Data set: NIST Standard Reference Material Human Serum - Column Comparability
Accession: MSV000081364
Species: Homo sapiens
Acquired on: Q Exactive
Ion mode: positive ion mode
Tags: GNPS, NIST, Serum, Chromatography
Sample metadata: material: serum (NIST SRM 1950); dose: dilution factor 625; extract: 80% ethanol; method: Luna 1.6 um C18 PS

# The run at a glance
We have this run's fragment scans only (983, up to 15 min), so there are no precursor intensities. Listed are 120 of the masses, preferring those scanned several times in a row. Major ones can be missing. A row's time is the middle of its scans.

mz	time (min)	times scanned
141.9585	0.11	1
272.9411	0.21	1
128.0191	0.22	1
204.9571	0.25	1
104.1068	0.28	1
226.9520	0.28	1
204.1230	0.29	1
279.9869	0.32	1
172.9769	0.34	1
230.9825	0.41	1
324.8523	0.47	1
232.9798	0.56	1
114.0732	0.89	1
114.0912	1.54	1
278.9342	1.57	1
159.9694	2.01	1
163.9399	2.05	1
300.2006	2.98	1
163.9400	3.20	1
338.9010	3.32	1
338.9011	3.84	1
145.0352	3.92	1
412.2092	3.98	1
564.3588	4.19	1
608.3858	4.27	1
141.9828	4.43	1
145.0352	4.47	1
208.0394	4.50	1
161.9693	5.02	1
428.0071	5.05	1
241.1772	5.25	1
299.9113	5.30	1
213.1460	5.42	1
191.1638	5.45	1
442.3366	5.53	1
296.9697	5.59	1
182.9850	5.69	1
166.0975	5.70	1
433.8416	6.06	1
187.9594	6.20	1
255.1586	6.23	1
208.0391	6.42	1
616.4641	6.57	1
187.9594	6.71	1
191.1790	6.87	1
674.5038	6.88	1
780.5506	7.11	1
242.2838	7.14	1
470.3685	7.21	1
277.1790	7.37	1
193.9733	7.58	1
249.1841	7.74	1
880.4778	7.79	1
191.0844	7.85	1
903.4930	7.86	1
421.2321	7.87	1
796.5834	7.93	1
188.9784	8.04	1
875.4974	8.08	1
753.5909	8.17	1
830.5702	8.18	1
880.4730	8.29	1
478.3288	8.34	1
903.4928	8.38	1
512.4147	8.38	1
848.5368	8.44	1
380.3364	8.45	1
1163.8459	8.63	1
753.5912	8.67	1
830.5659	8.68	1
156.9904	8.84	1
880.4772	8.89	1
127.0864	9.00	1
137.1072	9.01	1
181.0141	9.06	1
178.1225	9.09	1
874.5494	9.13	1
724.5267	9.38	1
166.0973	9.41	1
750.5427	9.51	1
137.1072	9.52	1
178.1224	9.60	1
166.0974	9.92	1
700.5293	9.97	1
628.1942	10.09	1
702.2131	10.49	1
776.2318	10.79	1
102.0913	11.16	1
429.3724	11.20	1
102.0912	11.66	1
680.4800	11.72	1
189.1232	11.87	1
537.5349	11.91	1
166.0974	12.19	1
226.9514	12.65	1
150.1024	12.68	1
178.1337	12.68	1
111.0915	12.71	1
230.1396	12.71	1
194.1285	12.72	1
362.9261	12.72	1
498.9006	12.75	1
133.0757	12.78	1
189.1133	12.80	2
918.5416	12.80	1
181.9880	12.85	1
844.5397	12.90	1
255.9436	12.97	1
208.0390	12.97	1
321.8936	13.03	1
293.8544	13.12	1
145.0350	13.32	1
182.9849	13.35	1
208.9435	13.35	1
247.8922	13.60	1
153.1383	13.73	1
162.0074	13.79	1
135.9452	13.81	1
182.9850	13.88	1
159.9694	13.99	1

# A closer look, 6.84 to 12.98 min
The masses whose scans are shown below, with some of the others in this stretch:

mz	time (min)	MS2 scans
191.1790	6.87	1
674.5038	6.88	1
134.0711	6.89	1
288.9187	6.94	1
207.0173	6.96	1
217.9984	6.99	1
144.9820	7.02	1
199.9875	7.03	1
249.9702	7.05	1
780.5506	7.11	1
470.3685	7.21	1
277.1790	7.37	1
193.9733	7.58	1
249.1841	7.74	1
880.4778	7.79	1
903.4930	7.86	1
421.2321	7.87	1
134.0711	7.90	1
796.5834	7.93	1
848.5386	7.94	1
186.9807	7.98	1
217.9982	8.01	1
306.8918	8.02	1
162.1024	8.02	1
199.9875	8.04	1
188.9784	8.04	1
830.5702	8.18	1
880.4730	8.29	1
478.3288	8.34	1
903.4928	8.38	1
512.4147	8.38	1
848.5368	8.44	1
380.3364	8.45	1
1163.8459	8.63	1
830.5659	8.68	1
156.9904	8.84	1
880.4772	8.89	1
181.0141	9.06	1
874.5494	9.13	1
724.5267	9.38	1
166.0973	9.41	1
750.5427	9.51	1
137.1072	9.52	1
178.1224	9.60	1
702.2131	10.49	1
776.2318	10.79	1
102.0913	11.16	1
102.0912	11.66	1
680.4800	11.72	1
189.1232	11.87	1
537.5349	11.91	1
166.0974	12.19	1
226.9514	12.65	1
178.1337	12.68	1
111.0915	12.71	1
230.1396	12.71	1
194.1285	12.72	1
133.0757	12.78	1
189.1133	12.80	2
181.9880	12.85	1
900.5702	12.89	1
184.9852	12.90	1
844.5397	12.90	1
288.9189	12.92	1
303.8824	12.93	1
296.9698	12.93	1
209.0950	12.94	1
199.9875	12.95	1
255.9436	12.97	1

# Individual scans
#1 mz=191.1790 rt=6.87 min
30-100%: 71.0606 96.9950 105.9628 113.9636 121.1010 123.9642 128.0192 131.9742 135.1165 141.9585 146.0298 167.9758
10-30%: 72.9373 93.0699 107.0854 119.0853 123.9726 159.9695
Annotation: Ion formula probably C14H23+. Much of the strong signal is not assigned to this ion.

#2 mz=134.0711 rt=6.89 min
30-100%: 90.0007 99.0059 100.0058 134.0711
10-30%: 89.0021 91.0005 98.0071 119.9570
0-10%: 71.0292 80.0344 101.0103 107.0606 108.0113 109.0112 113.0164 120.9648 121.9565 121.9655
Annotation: The ion is C7H8N3+. A better scan would help confirm this. Much of the strong signal is not assigned to this ion.

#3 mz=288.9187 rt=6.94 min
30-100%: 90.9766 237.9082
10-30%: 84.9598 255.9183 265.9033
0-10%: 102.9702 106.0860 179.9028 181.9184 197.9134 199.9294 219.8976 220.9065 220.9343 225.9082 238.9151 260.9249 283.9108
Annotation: Likely inorganic or metal-containing ion.

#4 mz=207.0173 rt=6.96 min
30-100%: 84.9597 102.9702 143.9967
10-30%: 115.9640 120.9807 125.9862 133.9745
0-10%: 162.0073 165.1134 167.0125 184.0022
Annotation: Likely inorganic or metal-containing ion.

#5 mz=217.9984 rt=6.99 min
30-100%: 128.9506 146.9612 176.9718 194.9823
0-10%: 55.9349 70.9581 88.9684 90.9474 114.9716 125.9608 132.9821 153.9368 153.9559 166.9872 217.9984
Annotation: Likely inorganic or metal-containing ion.

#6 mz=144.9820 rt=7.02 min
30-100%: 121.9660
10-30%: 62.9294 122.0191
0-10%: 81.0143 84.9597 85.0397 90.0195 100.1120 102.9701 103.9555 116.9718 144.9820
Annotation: Likely inorganic or metal-containing ion.

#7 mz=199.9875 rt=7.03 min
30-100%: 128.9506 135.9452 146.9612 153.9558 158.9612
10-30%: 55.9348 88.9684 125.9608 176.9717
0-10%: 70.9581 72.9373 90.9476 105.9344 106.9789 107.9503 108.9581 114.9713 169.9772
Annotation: Likely inorganic or metal-containing ion.

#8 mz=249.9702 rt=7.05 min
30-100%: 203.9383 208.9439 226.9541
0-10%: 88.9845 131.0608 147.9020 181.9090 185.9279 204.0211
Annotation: Likely inorganic or metal-containing ion.

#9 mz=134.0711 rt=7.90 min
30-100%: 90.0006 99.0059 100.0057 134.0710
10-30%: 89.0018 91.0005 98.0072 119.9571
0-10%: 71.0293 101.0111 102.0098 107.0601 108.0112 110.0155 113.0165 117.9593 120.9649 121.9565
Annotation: The ion is C7H8N3+. A better scan would help confirm this. Much of the strong signal is not assigned to this ion.

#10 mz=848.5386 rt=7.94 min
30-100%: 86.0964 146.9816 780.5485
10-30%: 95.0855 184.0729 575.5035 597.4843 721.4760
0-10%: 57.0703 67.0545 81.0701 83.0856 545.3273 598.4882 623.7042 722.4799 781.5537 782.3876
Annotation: No confident formula. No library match.

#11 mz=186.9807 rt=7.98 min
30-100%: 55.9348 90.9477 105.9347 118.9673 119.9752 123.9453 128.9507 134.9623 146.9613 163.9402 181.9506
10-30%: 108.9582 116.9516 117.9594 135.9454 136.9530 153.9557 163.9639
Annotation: Likely inorganic or metal-containing ion.

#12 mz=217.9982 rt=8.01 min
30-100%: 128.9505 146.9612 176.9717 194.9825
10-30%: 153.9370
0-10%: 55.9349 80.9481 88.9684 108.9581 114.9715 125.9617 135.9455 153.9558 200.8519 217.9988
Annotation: Likely inorganic or metal-containing ion.

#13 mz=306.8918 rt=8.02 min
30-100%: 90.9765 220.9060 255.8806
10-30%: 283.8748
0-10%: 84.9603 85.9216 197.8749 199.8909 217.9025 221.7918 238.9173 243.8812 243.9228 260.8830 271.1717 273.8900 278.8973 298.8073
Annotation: Likely inorganic or metal-containing ion.

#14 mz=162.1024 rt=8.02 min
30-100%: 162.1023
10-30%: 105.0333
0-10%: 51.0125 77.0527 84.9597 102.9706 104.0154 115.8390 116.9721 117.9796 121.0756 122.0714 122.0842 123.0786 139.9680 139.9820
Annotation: C9H12N3+; most likely C9H11N3 as [M+H]+. No structure assigned. A better scan would help confirm this.
Peak formulas, by exact mass:
- 121.0756 C7H9N2+
- 122.0714 C6H8N3+
- 162.1023 precursor
Possible structures for C9H11N3 [M+H]+ (probability):
- 0.08 5-(cyclopenten-1-yl)pyridazin-4-amine, Nc1cnncc1C1=CCCC1
- 0.05 7-ethenyl-2-methyl-2,3-dihydroimidazo[1,2-a]pyrimidine, C=CC1=NC2=NC(C)CN2C=C1
- 0.05 CC12CNc3ncccc3N1C2
- 0.82 none of these

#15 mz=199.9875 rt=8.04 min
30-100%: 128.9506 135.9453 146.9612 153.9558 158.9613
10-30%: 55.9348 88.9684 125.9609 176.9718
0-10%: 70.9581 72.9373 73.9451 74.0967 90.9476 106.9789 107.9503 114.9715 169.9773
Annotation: Likely inorganic or metal-containing ion.

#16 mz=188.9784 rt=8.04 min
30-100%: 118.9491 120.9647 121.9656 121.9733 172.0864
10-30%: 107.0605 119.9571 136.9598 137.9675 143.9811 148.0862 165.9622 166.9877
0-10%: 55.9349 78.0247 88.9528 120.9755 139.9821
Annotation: Likely inorganic or metal-containing ion.

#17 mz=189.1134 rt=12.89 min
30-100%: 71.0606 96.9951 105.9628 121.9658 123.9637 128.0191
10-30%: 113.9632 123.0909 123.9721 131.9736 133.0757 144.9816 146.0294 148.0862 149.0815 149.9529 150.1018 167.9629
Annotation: The ion is C10H13N4+. A better scan would help confirm this. Much of the strong signal is not assigned to this ion.

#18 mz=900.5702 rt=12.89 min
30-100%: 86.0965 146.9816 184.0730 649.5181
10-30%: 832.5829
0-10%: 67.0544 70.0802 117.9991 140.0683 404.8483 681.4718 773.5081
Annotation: Ion formula probably C49H84NNaO10P+. Another ion of the same compound would help confirm this.
Peak formulas, by exact mass:
- 67.0544 C5H7+
- 86.0965 C5H12N+
- 140.0683 C5H11NNaO2+
- 146.9816 C2H5NaO4P+

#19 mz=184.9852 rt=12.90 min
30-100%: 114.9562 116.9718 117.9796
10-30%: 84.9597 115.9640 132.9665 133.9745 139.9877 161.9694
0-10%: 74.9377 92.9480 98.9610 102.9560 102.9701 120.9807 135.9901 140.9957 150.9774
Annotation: Likely inorganic or metal-containing ion.

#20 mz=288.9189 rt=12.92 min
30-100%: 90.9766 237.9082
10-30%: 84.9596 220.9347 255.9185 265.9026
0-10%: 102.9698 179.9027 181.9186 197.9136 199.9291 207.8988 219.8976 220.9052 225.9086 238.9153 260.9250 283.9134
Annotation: Likely inorganic or metal-containing ion.

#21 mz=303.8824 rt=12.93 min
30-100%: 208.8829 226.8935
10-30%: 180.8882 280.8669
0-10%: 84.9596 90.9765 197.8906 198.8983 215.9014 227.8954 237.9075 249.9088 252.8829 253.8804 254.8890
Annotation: Likely inorganic or metal-containing ion.

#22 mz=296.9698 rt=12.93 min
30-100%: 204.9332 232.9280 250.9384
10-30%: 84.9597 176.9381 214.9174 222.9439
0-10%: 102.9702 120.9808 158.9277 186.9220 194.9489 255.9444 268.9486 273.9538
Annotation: Likely inorganic or metal-containing ion.

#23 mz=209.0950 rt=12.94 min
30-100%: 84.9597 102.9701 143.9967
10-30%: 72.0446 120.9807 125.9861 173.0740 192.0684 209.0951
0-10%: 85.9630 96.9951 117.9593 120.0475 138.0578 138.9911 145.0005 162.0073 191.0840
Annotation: Losses from the precursor: NH3 to 192.0684, 2 H2O to 173.0740. No confident formula. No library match.

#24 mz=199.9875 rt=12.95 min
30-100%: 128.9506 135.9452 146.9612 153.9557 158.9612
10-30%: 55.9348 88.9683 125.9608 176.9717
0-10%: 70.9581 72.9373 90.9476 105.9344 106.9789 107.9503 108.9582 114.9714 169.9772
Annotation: Likely inorganic or metal-containing ion.

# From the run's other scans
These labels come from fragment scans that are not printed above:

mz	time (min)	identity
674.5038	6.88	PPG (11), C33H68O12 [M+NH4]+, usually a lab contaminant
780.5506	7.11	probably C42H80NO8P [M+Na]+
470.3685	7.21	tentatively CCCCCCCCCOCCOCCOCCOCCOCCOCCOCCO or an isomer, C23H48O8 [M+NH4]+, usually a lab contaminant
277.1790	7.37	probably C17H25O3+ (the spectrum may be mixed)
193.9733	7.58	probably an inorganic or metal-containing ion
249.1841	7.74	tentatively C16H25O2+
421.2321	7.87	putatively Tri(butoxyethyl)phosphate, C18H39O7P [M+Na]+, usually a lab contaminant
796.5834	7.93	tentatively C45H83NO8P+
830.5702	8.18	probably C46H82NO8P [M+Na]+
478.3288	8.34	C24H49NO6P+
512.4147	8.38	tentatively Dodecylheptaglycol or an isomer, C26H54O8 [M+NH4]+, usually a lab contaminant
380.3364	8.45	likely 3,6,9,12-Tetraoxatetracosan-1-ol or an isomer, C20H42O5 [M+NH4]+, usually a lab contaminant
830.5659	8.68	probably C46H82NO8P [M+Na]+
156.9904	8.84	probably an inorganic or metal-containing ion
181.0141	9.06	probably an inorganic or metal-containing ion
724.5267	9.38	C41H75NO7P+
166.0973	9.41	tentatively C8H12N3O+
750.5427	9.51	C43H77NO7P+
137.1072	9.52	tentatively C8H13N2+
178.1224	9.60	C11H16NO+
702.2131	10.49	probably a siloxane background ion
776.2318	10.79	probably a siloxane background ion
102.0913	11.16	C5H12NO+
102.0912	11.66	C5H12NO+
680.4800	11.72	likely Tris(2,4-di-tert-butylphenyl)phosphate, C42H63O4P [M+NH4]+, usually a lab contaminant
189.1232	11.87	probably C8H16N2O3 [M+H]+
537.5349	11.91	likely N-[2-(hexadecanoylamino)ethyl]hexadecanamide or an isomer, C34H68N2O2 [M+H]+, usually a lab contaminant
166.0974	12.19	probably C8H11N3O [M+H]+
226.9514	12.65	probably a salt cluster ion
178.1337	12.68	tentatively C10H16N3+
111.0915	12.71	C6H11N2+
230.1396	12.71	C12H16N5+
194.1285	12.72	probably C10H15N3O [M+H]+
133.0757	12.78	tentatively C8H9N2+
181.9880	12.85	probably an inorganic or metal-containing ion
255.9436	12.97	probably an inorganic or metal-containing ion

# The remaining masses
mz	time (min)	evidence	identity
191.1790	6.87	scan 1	tentatively C14H23+ (the spectrum may be mixed)
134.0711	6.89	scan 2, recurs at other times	probably C7H8N3+ (the spectrum may be mixed) (perhaps background, or a peak's tail)
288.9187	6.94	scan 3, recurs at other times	probably an inorganic or metal-containing ion (perhaps background, or a peak's tail)
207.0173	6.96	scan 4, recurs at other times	probably an inorganic or metal-containing ion (perhaps background, or a peak's tail)
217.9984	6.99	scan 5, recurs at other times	probably an inorganic or metal-containing ion (perhaps background, or a peak's tail)
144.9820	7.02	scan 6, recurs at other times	probably an inorganic or metal-containing ion (perhaps background, or a peak's tail)
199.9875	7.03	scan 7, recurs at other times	probably an inorganic or metal-containing ion (perhaps background, or a peak's tail)
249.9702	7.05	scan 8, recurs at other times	probably an inorganic or metal-containing ion (perhaps background, or a peak's tail)
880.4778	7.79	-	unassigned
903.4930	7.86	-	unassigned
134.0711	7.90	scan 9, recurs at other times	probably C7H8N3+ (the spectrum may be mixed) (perhaps background, or a peak's tail)
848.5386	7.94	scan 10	unassigned
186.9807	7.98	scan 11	probably an inorganic or metal-containing ion
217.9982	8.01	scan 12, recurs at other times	probably an inorganic or metal-containing ion (perhaps background, or a peak's tail)
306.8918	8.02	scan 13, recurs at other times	probably an inorganic or metal-containing ion (perhaps background, or a peak's tail)
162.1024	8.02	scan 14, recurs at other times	probably C9H11N3 [M+H]+ (perhaps background, or a peak's tail)
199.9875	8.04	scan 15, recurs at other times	probably an inorganic or metal-containing ion (perhaps background, or a peak's tail)
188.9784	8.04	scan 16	probably an inorganic or metal-containing ion
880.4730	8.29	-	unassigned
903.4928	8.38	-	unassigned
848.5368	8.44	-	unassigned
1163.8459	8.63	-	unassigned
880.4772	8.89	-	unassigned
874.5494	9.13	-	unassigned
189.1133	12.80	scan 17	probably C10H13N4+ (the spectrum may be mixed)
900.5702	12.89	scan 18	tentatively C49H84NNaO10P+
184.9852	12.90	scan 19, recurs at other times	probably an inorganic or metal-containing ion (perhaps background, or a peak's tail)
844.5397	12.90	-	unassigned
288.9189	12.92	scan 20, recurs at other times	probably an inorganic or metal-containing ion (perhaps background, or a peak's tail)
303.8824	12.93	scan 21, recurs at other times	probably an inorganic or metal-containing ion (perhaps background, or a peak's tail)
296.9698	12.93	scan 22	probably an inorganic or metal-containing ion
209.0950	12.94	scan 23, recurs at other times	unassigned (perhaps background, or a peak's tail)
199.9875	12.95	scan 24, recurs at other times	probably an inorganic or metal-containing ion (perhaps background, or a peak's tail)